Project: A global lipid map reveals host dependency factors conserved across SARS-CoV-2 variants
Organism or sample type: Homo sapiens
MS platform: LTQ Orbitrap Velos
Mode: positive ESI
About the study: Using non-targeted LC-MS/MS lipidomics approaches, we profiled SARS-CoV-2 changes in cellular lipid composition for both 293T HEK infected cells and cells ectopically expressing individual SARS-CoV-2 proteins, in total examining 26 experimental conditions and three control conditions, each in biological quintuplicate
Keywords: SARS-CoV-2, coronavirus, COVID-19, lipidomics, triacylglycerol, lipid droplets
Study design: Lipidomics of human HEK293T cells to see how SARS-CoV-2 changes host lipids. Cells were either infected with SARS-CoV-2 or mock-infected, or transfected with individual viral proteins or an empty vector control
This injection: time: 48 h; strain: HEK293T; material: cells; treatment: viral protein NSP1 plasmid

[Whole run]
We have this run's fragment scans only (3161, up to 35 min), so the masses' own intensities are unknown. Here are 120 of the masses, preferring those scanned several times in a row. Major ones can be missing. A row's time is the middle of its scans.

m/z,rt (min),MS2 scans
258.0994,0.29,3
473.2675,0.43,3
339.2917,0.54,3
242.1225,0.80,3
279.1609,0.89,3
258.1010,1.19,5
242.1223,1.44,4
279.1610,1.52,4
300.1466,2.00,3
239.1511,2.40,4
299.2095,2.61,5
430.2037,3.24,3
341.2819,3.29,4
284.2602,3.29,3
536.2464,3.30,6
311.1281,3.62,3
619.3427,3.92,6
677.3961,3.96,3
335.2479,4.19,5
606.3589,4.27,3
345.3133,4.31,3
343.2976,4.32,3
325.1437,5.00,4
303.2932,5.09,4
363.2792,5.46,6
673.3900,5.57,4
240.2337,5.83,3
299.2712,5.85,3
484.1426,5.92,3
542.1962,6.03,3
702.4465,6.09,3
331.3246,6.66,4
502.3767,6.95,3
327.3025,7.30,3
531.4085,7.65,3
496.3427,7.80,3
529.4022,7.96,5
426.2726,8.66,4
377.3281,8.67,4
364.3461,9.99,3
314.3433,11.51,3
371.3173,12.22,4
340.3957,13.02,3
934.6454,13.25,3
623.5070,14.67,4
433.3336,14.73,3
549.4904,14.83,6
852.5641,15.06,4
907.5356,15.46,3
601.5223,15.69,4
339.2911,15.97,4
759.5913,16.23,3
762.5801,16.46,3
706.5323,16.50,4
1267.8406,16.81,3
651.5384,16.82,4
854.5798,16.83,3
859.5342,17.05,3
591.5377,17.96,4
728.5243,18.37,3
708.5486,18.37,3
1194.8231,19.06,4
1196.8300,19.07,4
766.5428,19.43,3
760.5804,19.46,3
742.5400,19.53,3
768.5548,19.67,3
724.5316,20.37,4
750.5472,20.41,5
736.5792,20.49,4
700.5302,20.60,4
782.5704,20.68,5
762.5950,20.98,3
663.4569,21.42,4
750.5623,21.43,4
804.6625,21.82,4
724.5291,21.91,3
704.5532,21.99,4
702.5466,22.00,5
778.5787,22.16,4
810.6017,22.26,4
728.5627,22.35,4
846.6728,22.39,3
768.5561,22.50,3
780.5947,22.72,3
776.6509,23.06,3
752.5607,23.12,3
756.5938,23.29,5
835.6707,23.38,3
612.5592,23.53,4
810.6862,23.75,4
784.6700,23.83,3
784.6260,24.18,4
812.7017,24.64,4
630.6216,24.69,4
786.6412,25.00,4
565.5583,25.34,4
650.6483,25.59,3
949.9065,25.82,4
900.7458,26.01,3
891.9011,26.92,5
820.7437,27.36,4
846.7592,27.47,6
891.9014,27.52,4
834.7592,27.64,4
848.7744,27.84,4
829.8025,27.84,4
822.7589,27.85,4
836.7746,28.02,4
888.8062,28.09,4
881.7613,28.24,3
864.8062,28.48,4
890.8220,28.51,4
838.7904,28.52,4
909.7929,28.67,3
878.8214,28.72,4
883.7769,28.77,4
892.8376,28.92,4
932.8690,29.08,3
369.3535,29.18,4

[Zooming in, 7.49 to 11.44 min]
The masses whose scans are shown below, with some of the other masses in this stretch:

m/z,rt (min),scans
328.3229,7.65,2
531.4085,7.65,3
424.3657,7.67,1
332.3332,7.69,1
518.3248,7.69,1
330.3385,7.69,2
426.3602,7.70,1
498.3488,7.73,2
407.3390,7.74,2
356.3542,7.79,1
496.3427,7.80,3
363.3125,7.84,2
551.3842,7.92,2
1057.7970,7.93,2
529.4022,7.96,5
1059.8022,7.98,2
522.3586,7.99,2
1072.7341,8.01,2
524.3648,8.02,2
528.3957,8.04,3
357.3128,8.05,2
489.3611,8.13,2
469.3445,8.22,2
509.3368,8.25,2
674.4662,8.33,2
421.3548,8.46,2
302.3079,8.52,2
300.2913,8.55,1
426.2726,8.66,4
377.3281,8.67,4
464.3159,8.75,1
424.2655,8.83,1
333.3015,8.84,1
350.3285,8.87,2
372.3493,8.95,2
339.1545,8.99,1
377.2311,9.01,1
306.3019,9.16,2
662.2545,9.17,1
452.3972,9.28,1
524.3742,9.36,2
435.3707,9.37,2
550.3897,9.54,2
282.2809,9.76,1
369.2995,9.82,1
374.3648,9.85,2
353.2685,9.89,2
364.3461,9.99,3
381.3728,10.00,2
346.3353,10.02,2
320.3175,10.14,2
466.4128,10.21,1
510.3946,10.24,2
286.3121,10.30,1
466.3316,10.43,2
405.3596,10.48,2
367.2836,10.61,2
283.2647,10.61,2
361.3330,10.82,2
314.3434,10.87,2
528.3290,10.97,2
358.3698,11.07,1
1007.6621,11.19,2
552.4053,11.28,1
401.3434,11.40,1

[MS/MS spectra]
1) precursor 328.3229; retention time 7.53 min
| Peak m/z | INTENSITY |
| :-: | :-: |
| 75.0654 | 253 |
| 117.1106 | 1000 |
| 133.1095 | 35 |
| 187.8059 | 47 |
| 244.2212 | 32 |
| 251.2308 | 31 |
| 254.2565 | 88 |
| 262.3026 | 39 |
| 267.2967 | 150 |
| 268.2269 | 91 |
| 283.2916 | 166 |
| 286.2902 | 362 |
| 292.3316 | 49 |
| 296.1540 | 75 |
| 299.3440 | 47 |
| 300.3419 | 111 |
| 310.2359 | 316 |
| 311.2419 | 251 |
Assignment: Tentative composition C20H42NO2+. Much of the strong signal is not assigned to this ion.

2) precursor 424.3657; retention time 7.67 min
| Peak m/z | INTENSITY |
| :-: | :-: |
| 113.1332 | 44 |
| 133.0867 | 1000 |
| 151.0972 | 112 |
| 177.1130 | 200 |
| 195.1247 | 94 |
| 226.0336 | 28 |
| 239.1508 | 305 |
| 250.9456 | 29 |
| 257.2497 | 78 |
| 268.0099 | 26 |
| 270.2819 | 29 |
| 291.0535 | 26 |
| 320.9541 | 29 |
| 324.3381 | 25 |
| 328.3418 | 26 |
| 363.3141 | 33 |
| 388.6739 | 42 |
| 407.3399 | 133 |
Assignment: [M+NH4]+ of C22H46O6; a weak lead is Laureth-5, CCCCCCCCCCCCOCCOCCOCCOCCOCCO or something close to it.
Peak assignments:
113.1332 C8H17+
151.0972 C6H15O4+
195.1247 C8H19O5+
239.1508 C10H23O6+
407.3399 C22H47O6+ (NH3 lost)

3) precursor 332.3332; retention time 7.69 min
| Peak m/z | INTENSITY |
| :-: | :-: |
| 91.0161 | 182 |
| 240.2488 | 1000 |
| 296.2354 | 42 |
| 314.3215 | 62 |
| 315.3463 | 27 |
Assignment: Tentative composition C23H42N+. A better scan would help confirm this. Much of the strong signal is not assigned to this ion.

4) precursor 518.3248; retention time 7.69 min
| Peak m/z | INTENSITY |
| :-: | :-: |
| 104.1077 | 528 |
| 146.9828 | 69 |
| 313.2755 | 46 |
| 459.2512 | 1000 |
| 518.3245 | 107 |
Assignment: Probably LPC 16:0, C24H50NO7P, as [M+Na]+.
Peak assignments:
104.1077 C5H14NO+
146.9828 C2H5NaO4P+
313.2755 C19H37O3+
459.2512 C21H41NaO7P+ (C3H9N lost)
518.3245 precursor

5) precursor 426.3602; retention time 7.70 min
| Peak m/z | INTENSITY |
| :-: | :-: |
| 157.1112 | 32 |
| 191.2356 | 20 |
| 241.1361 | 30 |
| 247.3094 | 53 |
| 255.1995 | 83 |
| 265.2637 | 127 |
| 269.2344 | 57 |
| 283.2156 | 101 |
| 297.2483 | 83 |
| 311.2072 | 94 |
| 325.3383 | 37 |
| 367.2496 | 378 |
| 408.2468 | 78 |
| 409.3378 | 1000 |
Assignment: Tentative composition C25H48NO4+. A better scan would help confirm this.

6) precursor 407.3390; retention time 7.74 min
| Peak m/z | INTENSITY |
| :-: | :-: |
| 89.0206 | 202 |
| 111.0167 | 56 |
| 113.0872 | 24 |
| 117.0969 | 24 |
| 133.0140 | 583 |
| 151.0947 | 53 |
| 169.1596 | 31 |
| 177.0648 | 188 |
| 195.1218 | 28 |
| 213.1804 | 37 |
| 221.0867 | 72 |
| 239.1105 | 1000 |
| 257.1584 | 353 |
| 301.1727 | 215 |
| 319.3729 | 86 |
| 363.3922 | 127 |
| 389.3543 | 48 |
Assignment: Comes out with scan 2, and the two masses fit one molecule, C22H46O6, as [M+NH4]+ there and [M+H]+ here. The ion is then C22H47O6+.

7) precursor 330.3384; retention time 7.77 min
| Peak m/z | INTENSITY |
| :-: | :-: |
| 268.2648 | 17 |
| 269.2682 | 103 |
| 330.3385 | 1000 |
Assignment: Composition C20H44NO2+; not identified further. A better scan would help confirm this.

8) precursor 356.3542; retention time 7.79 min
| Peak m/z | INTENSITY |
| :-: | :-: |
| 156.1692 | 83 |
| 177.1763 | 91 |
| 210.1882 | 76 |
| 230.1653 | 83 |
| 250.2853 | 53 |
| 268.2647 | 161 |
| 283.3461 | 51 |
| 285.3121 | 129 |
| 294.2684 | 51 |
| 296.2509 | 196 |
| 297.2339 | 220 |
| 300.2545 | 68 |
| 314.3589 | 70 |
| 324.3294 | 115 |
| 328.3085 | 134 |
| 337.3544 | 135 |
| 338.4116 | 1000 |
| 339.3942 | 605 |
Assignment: Tentative composition C22H46NO2+. Much of the strong signal is not assigned to this ion.

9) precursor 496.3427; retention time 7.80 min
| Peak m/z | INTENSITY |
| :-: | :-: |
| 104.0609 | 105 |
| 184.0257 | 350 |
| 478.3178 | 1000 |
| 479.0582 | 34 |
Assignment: Tentative composition C24H51NO7P+. Much of the strong signal is not assigned to this ion.

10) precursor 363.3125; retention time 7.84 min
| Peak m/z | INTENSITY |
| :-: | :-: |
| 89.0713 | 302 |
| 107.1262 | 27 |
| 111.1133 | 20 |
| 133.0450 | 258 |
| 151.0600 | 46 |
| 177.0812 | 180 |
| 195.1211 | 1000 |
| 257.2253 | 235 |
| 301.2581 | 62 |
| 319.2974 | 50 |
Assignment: Composition C20H43O5+; not identified further. A better scan would help confirm this.

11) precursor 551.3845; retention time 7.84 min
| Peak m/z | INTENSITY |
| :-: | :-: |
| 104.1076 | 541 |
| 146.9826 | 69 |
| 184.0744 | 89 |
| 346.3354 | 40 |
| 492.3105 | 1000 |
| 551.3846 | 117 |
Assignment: Tentative composition C32H52N2NaO4+. Another ion of the same compound would help confirm this.
Peak assignments:
104.1076 C5H14NO+
492.3105 C29H43NNaO4+ (C3H9N lost)
551.3846 precursor

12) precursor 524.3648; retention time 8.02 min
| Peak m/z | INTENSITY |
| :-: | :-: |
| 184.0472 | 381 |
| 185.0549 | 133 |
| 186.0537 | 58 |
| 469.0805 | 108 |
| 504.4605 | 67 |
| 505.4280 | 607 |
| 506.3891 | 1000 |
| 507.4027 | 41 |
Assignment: Composition C26H53NO7P+; not identified further. The selected precursor is its M+2 isotope peak.

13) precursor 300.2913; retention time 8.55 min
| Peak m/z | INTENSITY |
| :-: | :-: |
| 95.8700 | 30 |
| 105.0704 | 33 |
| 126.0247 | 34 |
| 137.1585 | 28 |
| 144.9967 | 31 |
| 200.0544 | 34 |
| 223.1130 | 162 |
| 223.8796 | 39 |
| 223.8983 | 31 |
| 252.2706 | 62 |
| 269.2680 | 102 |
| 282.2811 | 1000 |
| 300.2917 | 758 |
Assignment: Likely formula C18H37NO2 ([M+H]+, ion C18H38NO2+).
Peak assignments:
252.2706 C17H34N+ (CH4O2 lost)
282.2811 C18H36NO+ (H2O lost)
300.2917 precursor

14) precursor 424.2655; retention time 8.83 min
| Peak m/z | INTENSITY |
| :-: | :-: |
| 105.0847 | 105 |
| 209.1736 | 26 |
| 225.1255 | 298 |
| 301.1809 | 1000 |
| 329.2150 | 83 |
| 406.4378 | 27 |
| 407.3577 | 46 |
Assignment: Candidate ion formulas, none certain: C22H38N3O3S+ 0.13.

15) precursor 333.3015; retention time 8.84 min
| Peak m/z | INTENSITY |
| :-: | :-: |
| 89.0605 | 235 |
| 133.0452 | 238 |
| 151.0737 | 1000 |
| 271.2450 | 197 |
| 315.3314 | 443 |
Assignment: Composition C19H41O4+; not identified further. A better scan would help confirm this. Much of the strong signal is not assigned to this ion.

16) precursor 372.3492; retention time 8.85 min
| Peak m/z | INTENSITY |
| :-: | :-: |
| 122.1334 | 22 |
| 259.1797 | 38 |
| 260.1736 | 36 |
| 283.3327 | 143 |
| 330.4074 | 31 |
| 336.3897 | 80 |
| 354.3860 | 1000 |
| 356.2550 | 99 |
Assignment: Tentative composition C22H46NO3+. Much of the strong signal is not assigned to this ion.

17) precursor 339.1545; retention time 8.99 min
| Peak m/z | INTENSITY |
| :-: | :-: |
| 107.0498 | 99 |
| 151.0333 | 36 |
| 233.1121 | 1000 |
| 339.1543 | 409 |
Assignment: Likely formula C20H22N2OS ([M+H]+, ion C20H23N2OS+).
Peak assignments:
107.0498 C7H7O+
233.1121 C13H17N2S+
339.1543 precursor

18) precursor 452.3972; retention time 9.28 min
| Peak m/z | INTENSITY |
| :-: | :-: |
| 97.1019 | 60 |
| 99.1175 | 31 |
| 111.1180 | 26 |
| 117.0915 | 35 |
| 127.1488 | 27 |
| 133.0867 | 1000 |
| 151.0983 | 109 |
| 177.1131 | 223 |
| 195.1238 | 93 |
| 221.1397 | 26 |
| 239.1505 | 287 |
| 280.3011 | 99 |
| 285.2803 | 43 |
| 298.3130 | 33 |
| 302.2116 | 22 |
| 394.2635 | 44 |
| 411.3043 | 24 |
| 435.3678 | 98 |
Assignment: Likely formula C24H50O6 ([M+NH4]+, ion C24H54NO6+).
Structure candidates for C24H50O6 [M+NH4]+, most likely first:
CCCCCCCCCCCCCCOCCOCCOCCOCCOCCO (0.55)
other (0.45)
Peak assignments:
97.1019 C7H13+
151.0983 C6H15O4+
195.1238 C8H19O5+
239.1505 C10H23O6+

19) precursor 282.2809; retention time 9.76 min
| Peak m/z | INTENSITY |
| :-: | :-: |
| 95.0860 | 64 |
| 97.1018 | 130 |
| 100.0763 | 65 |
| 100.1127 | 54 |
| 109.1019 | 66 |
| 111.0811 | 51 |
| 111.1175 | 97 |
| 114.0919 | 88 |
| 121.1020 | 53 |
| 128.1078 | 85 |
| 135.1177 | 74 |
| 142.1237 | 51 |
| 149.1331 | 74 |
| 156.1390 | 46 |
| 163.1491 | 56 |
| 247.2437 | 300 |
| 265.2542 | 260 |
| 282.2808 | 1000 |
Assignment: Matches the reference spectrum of FA 18:1 amide: C18H35NO, ion [M+H]+.
Peak assignments:
95.0860 C7H11+
97.1018 C7H13+
100.0763 C5H10NO+
109.1019 C8H13+
111.0811 C7H11O+
111.1175 C8H15+
114.0919 C6H12NO+
121.1020 C9H13+
128.1078 C7H14NO+
135.1177 C10H15+
142.1237 C8H16NO+
149.1331 C11H17+
156.1390 C9H18NO+
247.2437 C18H31+ (H2O + NH3 lost)
265.2542 C18H33O+ (NH3 lost)
282.2808 precursor

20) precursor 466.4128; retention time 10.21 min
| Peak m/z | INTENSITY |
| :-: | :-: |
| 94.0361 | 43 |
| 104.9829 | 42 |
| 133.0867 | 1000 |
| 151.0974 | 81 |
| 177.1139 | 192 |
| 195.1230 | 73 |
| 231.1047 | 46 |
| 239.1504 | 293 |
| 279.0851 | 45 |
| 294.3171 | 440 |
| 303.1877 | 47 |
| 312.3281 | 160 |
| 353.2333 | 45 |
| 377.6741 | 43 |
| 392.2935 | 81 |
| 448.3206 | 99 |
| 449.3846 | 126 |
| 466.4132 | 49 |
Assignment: Likely formula C25H52O6 ([M+NH4]+, ion C25H56NO6+). Class: Organooxygen compounds.
Structure candidates for C25H52O6 [M+NH4]+, most likely first:
CCCCCCCCCCCCCCCOCCOCCOCCOCCOCCO (0.44)
other (0.56)
Peak assignments:
151.0974 C6H15O4+
195.1230 C8H19O5+
239.1504 C10H23O6+
466.4132 precursor

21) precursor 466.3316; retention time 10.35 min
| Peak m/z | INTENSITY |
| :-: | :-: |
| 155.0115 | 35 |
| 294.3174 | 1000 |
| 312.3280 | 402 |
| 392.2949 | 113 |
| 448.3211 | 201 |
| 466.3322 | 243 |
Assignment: Likely formula C23H48NO6P ([M+H]+, ion C23H49NO6P+). Class: Glycerophospholipids.
Peak assignments:
294.3174 C20H40N+
312.3280 C20H42NO+
392.2949 C20H43NO4P+ (C3H6O2 lost)
448.3211 C23H47NO5P+ (H2O lost)
466.3322 precursor

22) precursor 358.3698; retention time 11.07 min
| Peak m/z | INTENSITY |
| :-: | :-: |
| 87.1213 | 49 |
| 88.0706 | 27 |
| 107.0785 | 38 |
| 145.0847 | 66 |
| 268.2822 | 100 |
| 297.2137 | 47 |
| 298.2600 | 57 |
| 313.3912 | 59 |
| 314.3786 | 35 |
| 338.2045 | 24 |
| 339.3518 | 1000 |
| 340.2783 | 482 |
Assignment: Composition C22H48NO2+; not identified further.

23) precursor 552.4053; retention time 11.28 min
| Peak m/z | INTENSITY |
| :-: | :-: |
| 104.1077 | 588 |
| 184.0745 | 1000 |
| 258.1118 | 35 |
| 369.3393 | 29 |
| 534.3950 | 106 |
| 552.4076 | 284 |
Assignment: LPC 20:0, C28H58NO7P, [M+H]+; lysophosphatidylcholine by its class-specific fragments.
Peak assignments:
104.1077 C5H14NO+
184.0745 C5H15NO4P+
534.3950 C28H57NO6P+ (H2O lost)
552.4076 precursor

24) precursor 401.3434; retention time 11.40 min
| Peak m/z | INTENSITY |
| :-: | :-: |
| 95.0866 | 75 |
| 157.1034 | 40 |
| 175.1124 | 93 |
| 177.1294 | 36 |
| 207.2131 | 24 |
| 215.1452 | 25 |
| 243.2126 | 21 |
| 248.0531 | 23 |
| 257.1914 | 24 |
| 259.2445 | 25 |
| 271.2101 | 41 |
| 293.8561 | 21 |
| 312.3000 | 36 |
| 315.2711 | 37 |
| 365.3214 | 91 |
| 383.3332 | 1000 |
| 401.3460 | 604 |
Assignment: Likely formula C27H44O2 ([M+H]+, ion C27H45O2+).
Structure candidates for C27H44O2 [M+H]+, most likely first:
7-Oxocholesterol, CC(C)CCCC(C)C1CCC2C3C(=O)C=C4CC(O)CCC4(C)C3CCC12C (0.27)
5.alpha.Cholest-7-ene-3.beta.ol-6-one, CC(C)CCCC(C)C1CCC2C3=CC(=O)C4CC(O)CCC4(C)C3CCC21C (0.10)
alfacalcidol, C=C1C(=CC=C2CCCC3(C)C2CCC3C(C)CCCC(C)C)CC(O)CC1O (0.07)
7-Dehydrocholesterol 5,6-oxide, CC(C)CCCC(C)C1CCC2C3=CC4OC45CC(O)CCC5(C)C3CCC21C (0.06)
CC(C)CCCC(C)C1CCC2C3C(C=O)=C4CC(O)CCC4(C)C3CCC12C (0.04)
other (0.46)
Peak assignments:
95.0866 C7H11+
175.1124 C12H15O+
365.3214 C27H41+ (2 H2O lost)
383.3332 C27H43O+ (H2O lost)
401.3460 precursor

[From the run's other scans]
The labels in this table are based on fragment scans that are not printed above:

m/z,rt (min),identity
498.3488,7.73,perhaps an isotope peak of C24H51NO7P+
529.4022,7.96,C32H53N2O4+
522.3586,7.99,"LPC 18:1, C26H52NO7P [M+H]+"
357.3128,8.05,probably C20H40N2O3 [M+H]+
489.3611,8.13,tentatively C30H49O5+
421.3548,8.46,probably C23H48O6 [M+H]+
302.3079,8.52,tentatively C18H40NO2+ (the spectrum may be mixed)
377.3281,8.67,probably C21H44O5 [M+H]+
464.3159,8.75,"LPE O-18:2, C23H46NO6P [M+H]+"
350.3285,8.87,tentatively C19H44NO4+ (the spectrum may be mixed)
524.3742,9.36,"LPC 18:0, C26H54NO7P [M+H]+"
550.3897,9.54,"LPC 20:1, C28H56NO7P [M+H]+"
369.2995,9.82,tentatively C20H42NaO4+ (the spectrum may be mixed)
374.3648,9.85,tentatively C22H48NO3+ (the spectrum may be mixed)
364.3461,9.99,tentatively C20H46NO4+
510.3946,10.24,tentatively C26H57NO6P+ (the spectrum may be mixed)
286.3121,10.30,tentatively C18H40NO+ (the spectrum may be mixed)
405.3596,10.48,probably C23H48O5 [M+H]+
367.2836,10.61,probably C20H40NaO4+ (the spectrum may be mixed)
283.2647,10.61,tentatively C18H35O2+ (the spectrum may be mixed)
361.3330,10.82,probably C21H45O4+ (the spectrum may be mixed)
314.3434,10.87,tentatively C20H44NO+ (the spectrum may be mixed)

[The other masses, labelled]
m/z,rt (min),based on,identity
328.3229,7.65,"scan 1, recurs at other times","tentatively C20H42NO2+ (the spectrum may be mixed) (perhaps background, or a peak's tail)"
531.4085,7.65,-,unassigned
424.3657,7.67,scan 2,"tentatively Laureth-5 or an isomer, C22H46O6 [M+NH4]+, usually a lab contaminant"
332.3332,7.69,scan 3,tentatively C23H42N+ (the spectrum may be mixed)
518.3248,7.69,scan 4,"likely LPC 16:0, C24H50NO7P [M+Na]+"
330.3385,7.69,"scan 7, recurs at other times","probably C20H44NO2+ (perhaps background, or a peak's tail)"
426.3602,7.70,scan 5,tentatively C25H48NO4+
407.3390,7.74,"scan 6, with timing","probably [M+H]+ of the molecule that gives 424.3657 (tentatively Laureth-5 or an isomer), usually a lab contaminant"
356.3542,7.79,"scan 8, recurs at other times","tentatively C22H46NO2+ (the spectrum may be mixed) (perhaps background, or a peak's tail)"
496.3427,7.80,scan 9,tentatively C24H51NO7P+ (the spectrum may be mixed)
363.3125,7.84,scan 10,probably C20H43O5+
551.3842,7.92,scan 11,tentatively C32H52N2NaO4+
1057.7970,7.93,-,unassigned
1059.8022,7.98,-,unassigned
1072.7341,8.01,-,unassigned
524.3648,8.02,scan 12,perhaps an isotope peak of C26H53NO7P+
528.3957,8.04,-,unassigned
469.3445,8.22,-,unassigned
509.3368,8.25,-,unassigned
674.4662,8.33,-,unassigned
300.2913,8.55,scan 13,probably C18H37NO2 [M+H]+
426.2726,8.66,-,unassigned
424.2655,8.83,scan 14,unassigned
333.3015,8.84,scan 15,probably C19H41O4+ (the spectrum may be mixed)
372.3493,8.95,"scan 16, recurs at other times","tentatively C22H46NO3+ (the spectrum may be mixed) (perhaps background, or a peak's tail)"
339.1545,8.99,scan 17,probably C20H22N2OS [M+H]+
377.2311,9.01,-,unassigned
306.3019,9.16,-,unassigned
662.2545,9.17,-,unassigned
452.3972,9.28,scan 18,probably C24H50O6 [M+NH4]+
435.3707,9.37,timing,probably [M+H]+ of the molecule that gives 452.3972 (C24H50O6)
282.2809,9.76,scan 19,"putatively FA 18:1 amide, C18H35NO [M+H]+, usually a lab contaminant"
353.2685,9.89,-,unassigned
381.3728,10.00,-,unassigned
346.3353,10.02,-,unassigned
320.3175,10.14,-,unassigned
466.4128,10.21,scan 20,probably C25H52O6 [M+NH4]+
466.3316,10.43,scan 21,probably C23H48NO6P [M+H]+
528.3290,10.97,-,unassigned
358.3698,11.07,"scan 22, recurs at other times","C22H48NO2+ (perhaps background, or a peak's tail)"
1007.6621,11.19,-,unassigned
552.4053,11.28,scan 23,"LPC 20:0, C28H58NO7P [M+H]+"
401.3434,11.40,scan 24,probably C27H44O2 [M+H]+

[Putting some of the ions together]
- At 7.67 min, 2 masses probably come from one molecule, tentatively Laureth-5 or an isomer (C22H46O6), usually a lab contaminant: 424.3657 [M+NH4]+ and 407.3390 [M+H]+.
- At 9.28 min, 2 masses probably come from one molecule, C24H50O6: 452.3972 [M+NH4]+ and 435.3707 [M+H]+.